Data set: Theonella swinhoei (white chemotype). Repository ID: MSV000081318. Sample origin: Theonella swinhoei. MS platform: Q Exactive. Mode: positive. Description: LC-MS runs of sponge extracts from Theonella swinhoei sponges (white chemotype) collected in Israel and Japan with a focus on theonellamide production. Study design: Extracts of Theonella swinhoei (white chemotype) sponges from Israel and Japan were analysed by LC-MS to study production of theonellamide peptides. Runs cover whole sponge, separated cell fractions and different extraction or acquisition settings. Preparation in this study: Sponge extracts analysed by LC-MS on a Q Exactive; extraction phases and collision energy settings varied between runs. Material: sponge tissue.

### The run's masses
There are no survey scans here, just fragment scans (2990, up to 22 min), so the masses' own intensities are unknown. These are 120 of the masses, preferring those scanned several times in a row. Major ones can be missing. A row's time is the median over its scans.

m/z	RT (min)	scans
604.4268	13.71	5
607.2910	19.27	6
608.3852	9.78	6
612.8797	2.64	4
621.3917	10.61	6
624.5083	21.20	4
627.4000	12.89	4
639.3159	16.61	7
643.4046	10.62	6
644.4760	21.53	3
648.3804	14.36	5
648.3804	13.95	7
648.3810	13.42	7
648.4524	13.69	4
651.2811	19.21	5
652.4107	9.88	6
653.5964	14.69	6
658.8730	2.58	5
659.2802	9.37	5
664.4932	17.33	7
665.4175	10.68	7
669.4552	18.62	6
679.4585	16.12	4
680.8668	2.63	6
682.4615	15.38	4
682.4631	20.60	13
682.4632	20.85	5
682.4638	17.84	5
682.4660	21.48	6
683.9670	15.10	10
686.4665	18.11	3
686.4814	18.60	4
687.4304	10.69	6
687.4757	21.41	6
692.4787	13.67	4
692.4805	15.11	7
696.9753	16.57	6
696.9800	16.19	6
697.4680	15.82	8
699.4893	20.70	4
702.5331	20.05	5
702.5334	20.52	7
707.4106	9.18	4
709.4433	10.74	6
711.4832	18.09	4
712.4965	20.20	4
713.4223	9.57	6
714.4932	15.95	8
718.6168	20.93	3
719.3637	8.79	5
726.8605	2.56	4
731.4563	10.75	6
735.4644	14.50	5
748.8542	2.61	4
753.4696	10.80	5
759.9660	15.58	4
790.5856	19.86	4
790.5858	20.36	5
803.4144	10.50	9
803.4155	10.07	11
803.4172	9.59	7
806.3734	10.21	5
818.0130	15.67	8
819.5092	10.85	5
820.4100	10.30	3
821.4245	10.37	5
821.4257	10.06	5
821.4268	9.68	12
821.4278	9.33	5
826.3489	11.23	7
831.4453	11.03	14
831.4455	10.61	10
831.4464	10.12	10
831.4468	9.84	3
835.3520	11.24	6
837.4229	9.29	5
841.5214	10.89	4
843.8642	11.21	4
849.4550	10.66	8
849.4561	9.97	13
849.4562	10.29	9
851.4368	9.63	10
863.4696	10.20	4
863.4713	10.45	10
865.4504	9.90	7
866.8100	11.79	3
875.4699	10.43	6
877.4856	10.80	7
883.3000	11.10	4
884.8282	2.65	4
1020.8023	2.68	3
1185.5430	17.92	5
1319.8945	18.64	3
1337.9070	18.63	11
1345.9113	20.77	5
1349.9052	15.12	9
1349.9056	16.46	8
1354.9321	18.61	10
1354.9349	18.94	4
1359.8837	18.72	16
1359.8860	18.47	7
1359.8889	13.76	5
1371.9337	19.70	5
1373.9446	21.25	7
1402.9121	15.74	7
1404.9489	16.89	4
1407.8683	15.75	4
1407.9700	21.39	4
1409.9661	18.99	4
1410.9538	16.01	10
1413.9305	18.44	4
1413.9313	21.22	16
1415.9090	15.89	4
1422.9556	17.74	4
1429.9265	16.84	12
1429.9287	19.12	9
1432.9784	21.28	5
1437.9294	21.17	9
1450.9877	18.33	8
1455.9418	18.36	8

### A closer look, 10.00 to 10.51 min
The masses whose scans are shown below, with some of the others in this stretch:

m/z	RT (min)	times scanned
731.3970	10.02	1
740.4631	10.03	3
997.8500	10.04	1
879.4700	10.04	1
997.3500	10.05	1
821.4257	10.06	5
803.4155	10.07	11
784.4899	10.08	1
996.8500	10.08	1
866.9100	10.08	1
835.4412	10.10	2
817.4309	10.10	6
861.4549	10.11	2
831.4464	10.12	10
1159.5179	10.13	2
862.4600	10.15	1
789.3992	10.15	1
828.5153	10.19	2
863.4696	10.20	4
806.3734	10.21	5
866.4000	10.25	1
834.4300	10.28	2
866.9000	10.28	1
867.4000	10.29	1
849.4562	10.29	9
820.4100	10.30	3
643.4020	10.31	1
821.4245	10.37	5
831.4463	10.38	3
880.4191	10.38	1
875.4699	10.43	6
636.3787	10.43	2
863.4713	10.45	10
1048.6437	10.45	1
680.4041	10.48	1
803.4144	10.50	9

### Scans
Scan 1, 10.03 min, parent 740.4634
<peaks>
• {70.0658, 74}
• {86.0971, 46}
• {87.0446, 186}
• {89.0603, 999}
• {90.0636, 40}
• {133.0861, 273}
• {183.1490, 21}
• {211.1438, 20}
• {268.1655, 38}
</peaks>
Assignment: Likely HO-PEG16-OH, OCCOCCOCCOCCOCCOCCOCCOCCOCCOCCOCCOCCOCCOCCOCCOCCO (C32H66O17, [M+NH4]+). (p = 0.83). Likely class: Organooxygen compounds.
Ranked candidates for C32H66O17 [M+NH4]+: HO-PEG16-OH, OCCOCCOCCOCCOCCOCCOCCOCCOCCOCCOCCOCCOCCOCCOCCOCCO (0.83) | none of these (0.17)
Fragment ions: 87.0446 C4H7O2+ | 89.0603 C4H9O2+ | 133.0861 C6H13O3+

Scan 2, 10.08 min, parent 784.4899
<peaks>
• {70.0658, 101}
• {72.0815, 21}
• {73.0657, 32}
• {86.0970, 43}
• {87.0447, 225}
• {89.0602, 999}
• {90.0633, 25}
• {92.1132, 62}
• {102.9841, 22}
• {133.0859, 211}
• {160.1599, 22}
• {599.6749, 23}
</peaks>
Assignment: Likely HO-PEG17-OH, OCCOCCOCCOCCOCCOCCOCCOCCOCCOCCOCCOCCOCCOCCOCCOCCOCCO (C34H70O18, [M+NH4]+). (p = 0.84).
Ranked candidates for C34H70O18 [M+NH4]+: HO-PEG17-OH, OCCOCCOCCOCCOCCOCCOCCOCCOCCOCCOCCOCCOCCOCCOCCOCCOCCO (0.84) | none of these (0.16)
Fragment ions: 87.0447 C4H7O2+ | 89.0602 C4H9O2+ | 133.0859 C6H13O3+

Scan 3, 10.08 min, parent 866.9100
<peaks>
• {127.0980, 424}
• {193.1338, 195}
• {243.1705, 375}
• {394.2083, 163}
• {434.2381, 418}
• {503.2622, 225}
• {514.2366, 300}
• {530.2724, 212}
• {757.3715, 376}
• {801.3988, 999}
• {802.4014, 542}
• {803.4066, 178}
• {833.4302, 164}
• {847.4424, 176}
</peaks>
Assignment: Low-mass fragments fit 127.0980 C5H11N4+.

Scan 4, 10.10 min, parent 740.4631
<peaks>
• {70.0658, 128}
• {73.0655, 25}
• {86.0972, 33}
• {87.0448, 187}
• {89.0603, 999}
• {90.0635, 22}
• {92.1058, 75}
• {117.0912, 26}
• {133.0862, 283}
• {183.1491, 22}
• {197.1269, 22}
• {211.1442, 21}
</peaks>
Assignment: Likely HO-PEG16-OH, OCCOCCOCCOCCOCCOCCOCCOCCOCCOCCOCCOCCOCCOCCOCCOCCO (C32H66O17, [M+NH4]+). (p = 0.82).
Ranked candidates for C32H66O17 [M+NH4]+: HO-PEG16-OH, OCCOCCOCCOCCOCCOCCOCCOCCOCCOCCOCCOCCOCCOCCOCCOCCO (0.82) | none of these (0.18)
Fragment ions: 87.0448 C4H7O2+ | 89.0603 C4H9O2+ | 133.0862 C6H13O3+

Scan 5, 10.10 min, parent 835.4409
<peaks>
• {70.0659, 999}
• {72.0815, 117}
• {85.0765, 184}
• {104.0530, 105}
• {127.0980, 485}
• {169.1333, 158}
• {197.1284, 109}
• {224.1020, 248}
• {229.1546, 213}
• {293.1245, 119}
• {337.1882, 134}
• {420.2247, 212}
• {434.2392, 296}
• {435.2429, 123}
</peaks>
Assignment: Low-mass fragments fit 127.0980 C5H11N4+, 85.0765 C4H9N2+, 72.0815 C4H10N+, 70.0659 C4H8N+. Often a marker: 70.0659 (proline immonium); isomers are possible.

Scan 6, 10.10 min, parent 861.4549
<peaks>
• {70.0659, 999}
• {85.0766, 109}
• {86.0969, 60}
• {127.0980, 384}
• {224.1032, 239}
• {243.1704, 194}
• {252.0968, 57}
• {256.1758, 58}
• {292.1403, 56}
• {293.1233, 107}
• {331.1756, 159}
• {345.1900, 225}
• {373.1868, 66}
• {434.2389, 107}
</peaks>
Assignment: Low-mass fragments fit 127.0980 C5H11N4+, 86.0969 C5H12N+, 85.0766 C4H9N2+, 70.0659 C4H8N+. Often a marker: 70.0659 (proline immonium); isomers are possible.

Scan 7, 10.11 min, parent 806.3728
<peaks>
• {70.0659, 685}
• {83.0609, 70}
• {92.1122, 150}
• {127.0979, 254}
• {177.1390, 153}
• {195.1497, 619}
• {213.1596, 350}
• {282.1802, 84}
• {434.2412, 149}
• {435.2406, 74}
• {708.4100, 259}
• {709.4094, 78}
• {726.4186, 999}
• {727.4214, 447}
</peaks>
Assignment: Precursor loses SO3 to 726.4186. Low-mass fragments fit 127.0979 C5H11N4+, 83.0609 C4H7N2+, 70.0659 C4H8N+. Often a marker: 70.0659 (proline immonium); isomers are possible.

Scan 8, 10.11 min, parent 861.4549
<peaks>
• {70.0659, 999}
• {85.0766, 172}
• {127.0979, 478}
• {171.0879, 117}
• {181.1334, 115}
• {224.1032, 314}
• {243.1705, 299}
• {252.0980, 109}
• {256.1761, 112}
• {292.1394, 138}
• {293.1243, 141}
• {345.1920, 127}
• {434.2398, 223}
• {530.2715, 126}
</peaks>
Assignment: Low-mass fragments fit 171.0879 C6H11N4O2+, 127.0979 C5H11N4+, 85.0766 C4H9N2+, 70.0659 C4H8N+. Often a marker: 70.0659 (proline immonium); isomers are possible.

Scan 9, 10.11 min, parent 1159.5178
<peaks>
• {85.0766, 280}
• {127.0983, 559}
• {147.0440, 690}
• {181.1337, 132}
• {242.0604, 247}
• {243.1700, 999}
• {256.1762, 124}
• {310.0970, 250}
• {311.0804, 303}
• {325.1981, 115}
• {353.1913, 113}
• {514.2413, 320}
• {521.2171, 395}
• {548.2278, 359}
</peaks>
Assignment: Low-mass fragments fit 127.0983 C5H11N4+, 85.0766 C4H9N2+.

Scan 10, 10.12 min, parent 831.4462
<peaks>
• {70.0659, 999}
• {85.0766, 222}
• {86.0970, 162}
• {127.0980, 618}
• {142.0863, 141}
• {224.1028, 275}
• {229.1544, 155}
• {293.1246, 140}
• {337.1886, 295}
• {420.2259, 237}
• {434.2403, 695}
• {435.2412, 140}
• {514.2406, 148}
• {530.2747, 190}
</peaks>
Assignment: Low-mass fragments fit 127.0980 C5H11N4+, 86.0970 C5H12N+, 85.0766 C4H9N2+, 70.0659 C4H8N+. Often a marker: 86.0970 (leucine or isoleucine immonium), 70.0659 (proline immonium); isomers are possible.

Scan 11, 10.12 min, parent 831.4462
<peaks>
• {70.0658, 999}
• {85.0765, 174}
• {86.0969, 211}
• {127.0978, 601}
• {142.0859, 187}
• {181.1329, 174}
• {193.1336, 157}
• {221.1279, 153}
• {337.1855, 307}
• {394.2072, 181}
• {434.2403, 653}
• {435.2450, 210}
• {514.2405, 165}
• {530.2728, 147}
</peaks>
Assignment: Low-mass fragments fit 127.0978 C5H11N4+, 86.0969 C5H12N+, 85.0765 C4H9N2+, 70.0658 C4H8N+. Often a marker: 86.0969 (leucine or isoleucine immonium), 70.0658 (proline immonium); isomers are possible.

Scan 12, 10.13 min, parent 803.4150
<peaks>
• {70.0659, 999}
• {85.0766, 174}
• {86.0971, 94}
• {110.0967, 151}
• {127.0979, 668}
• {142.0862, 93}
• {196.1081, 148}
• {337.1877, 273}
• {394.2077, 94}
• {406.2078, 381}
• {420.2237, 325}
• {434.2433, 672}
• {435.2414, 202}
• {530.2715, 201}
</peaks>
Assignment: Low-mass fragments fit 127.0979 C5H11N4+, 110.0967 C7H12N+, 86.0971 C5H12N+, 85.0766 C4H9N2+, 70.0659 C4H8N+. Often a marker: 70.0659 (proline immonium); isomers are possible.

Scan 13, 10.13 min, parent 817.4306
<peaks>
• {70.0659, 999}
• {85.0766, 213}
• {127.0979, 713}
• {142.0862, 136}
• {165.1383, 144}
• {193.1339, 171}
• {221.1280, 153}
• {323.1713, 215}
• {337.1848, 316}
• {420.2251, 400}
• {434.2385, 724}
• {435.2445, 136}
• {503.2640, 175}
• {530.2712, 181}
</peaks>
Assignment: Ion formula probably C35H61N8O14+. This spectrum alone may not be enough to confirm it. (p = 0.51).
Fragment ions: 70.0659 C4H8N+ | 85.0766 C4H9N2+ | 127.0979 C5H11N4+ | 142.0862 C7H12NO2+ | 193.1339 C11H17N2O+ | 221.1280 C10H15N5O+• | 337.1848 C11H25N6O6+

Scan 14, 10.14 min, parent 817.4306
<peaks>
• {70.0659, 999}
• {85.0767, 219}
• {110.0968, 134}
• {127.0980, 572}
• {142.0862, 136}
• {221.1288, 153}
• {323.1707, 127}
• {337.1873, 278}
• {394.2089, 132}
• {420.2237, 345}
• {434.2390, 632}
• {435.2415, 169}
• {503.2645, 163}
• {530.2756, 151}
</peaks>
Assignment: Low-mass fragments fit 127.0980 C5H11N4+, 110.0968 C7H12N+, 85.0767 C4H9N2+, 70.0659 C4H8N+. Often a marker: 70.0659 (proline immonium); isomers are possible.

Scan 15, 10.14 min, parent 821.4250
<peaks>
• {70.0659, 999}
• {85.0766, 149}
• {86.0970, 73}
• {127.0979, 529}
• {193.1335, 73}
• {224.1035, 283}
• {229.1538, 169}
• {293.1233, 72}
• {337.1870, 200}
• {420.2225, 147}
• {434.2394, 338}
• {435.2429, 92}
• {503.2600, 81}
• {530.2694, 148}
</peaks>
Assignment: Low-mass fragments fit 127.0979 C5H11N4+, 86.0970 C5H12N+, 85.0766 C4H9N2+, 70.0659 C4H8N+. Often a marker: 70.0659 (proline immonium); isomers are possible.

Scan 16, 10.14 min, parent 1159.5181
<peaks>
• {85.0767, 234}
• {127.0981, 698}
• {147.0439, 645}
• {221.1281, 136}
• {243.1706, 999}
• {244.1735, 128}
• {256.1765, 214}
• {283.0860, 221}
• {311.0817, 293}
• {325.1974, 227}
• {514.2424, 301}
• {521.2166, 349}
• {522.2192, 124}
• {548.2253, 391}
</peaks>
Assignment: Low-mass fragments fit 127.0981 C5H11N4+, 85.0767 C4H9N2+.

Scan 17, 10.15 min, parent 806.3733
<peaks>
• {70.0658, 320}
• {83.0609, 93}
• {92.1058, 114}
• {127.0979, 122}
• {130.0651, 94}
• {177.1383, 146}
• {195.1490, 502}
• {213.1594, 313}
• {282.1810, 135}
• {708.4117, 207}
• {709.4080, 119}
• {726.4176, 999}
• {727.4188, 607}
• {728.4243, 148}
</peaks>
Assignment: Precursor loses SO3 to 726.4176. Low-mass fragments fit 130.0651 C9H8N+, 127.0979 C5H11N4+, 83.0609 C4H7N2+, 70.0658 C4H8N+. Often a marker: 70.0658 (proline immonium); isomers are possible.

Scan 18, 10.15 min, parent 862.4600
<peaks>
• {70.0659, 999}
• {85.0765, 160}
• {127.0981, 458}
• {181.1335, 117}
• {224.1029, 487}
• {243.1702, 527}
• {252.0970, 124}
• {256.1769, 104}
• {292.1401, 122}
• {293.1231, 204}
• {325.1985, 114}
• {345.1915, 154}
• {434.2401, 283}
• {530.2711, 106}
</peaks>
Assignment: Low-mass fragments fit 127.0981 C5H11N4+, 85.0765 C4H9N2+, 70.0659 C4H8N+. Often a marker: 70.0659 (proline immonium); isomers are possible.

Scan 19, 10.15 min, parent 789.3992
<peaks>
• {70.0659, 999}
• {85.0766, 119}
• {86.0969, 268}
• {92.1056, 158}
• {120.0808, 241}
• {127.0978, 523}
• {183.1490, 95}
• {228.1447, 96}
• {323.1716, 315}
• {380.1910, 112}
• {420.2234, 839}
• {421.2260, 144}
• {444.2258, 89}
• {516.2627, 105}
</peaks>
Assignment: Low-mass fragments fit 127.0978 C5H11N4+, 120.0808 C8H10N+, 86.0969 C5H12N+, 85.0766 C4H9N2+, 70.0659 C4H8N+. Often a marker: 120.0808 (phenylalanine immonium), 86.0969 (leucine or isoleucine immonium), 70.0659 (proline immonium); isomers are possible.

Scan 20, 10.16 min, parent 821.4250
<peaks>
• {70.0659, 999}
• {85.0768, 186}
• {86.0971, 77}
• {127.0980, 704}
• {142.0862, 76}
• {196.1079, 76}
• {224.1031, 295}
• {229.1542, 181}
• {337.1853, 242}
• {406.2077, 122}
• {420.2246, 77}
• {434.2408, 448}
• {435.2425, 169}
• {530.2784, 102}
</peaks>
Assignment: Low-mass fragments fit 127.0980 C5H11N4+, 86.0971 C5H12N+, 85.0768 C4H9N2+, 70.0659 C4H8N+. Often a marker: 70.0659 (proline immonium); isomers are possible.

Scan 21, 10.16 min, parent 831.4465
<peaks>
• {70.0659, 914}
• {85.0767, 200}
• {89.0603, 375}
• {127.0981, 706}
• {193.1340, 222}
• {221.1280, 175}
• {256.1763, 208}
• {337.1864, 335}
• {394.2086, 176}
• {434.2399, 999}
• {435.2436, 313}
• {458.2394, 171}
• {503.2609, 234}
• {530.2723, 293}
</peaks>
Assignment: Low-mass fragments fit 127.0981 C5H11N4+, 89.0603 C4H9O2+, 85.0767 C4H9N2+, 70.0659 C4H8N+. Often a marker: 89.0603 (polyethylene glycol unit), 70.0659 (proline immonium); isomers are possible.

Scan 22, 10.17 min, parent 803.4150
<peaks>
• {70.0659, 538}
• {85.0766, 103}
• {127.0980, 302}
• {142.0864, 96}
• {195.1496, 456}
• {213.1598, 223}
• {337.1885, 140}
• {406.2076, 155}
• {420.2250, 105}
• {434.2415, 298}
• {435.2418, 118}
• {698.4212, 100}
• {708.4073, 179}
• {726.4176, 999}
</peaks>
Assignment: Low-mass fragments fit 127.0980 C5H11N4+, 85.0766 C4H9N2+, 70.0659 C4H8N+. Often a marker: 70.0659 (proline immonium); isomers are possible.

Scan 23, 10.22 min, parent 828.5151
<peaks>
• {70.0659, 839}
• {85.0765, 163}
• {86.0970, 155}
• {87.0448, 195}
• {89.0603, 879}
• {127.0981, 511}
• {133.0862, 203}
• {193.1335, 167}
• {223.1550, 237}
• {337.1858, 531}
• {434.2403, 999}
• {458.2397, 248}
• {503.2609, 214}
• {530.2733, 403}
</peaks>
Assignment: Ion formula probably C36H78NO19+. This scan alone may not settle the call. (p = 0.80).
Fragment ions: 87.0448 C4H7O2+ | 89.0603 C4H9O2+ | 133.0862 C6H13O3+ | 223.1550 C10H23O5+ | 337.1858 C15H29O8+ | 434.2403 C20H36NO9+

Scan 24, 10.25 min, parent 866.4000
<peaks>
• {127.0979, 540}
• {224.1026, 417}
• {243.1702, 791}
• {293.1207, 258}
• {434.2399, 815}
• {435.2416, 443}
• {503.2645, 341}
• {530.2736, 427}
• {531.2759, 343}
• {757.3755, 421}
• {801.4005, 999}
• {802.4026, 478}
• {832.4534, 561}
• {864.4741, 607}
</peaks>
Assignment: Low-mass fragments fit 127.0979 C5H11N4+.

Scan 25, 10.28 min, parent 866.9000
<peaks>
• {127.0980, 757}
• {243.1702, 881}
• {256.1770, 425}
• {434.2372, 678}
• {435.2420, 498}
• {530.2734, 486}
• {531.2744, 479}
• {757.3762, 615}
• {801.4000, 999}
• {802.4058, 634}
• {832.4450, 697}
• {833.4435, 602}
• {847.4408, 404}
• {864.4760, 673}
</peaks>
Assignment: Low-mass fragments fit 127.0980 C5H11N4+.

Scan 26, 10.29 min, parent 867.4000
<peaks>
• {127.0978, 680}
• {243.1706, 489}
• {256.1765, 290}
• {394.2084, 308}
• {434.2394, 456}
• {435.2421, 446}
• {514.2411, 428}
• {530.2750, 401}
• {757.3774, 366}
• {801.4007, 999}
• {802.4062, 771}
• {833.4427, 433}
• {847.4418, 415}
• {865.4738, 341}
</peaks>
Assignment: Low-mass fragments fit 127.0978 C5H11N4+.

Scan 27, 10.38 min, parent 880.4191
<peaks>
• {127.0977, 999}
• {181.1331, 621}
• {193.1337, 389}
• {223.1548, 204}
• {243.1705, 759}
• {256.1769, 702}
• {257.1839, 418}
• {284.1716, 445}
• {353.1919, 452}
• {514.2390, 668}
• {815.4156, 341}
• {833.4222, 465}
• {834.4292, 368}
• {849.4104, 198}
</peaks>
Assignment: Low-mass fragments fit 127.0977 C5H11N4+.

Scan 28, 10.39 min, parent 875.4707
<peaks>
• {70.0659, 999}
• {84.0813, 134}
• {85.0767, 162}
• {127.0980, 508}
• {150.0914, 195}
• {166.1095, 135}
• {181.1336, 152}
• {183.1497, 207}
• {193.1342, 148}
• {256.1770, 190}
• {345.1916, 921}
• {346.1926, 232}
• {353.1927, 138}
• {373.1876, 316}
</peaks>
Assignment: Low-mass fragments fit 166.1095 C7H12N5+, 127.0980 C5H11N4+, 85.0767 C4H9N2+, 84.0813 C5H10N+, 70.0659 C4H8N+. Often a marker: 70.0659 (proline immonium); isomers are possible.

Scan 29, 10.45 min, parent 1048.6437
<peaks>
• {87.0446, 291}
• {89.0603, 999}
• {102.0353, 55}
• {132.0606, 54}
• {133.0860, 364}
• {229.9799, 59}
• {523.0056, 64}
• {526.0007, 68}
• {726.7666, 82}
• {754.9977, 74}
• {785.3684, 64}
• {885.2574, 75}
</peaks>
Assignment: [M+NH4]+ of C46H94O24; best candidate, uncertain: OCCOCCOCCOCCOCCOCCOCCOCCOCCOCCOCCOCCOCCOCCOCCOCCOCCOCCOCCOCCOCCOCCOCCO. (p = 0.63).
Ranked candidates for C46H94O24 [M+NH4]+: OCCOCCOCCOCCOCCOCCOCCOCCOCCOCCOCCOCCOCCOCCOCCOCCOCCOCCOCCOCCOCCOCCOCCO (0.63) | none of these (0.37)
Fragment ions: 87.0446 C4H7O2+ | 89.0603 C4H9O2+ | 133.0860 C6H13O3+

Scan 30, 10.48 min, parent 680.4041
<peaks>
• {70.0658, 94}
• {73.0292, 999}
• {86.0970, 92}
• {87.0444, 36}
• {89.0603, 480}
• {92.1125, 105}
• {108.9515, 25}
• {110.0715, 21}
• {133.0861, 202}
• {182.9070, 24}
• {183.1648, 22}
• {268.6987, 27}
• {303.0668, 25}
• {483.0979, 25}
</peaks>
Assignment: C29H62NO16+; most likely C29H58O16 as [M+NH4]+. No structure assigned. (p = 0.87).
Ranked candidates for C29H58O16 [M+NH4]+: O=COCCOCCOCCOCCOCCOCCOCCOCCOCCOCCOCCOCCOCCOCCO (in silico) (0.18) | O=C(O)CCOCCOCCOCCOCCOCCOCCOCCOCCOCCOCCOCCOCCOCCO (0.07) | COC(=O)COCCOCCOCCOCCOCCOCCOCCOCCOCCOCCOCCOCCOCCO (0.04) | none of these (0.71)
Fragment ions: 73.0292 C3H5O2+ | 89.0603 C4H9O2+ | 133.0861 C6H13O3+

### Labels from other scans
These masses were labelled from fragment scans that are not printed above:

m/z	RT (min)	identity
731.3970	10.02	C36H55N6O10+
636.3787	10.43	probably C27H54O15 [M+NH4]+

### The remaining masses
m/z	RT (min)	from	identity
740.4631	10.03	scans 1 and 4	likely HO-PEG16-OH, C32H66O17 [M+NH4]+, usually a lab contaminant
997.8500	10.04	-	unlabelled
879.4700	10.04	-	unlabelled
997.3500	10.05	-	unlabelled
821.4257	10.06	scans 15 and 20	unlabelled
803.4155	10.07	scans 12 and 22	unlabelled
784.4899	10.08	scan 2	likely HO-PEG17-OH, C34H70O18 [M+NH4]+, usually a lab contaminant
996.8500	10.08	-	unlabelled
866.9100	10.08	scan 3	unlabelled
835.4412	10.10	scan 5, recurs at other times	unlabelled (perhaps background, or a peak's tail)
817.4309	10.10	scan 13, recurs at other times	tentatively C35H61N8O14+ (perhaps background, or a peak's tail)
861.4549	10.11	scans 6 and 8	unlabelled
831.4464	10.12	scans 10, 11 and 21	unlabelled
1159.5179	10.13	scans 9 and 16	unlabelled
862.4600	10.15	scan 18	unlabelled
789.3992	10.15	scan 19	unlabelled
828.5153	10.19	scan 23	tentatively C36H78NO19+, in a PEG-type series, so probably a contaminant
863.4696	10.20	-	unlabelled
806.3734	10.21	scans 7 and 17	unlabelled
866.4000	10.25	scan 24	unlabelled
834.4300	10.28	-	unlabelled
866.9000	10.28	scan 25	unlabelled
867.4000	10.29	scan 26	unlabelled
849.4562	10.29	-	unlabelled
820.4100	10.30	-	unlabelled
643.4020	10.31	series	likely an ethoxylated polymer, in a series 44.026 Da apart in neutral mass
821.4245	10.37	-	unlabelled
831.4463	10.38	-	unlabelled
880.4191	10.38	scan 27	unlabelled
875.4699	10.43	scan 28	unlabelled
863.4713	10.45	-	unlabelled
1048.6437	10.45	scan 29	tentatively OCCOCCOCCOCCOCCOCCOCCOCCOCCOCCOCCOCCOCCOCCOCCOCCOCCOCCOCCOCCOCCOCCOCCO, C46H94O24 [M+NH4]+, usually a lab contaminant
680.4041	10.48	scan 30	probably C29H58O16 [M+NH4]+
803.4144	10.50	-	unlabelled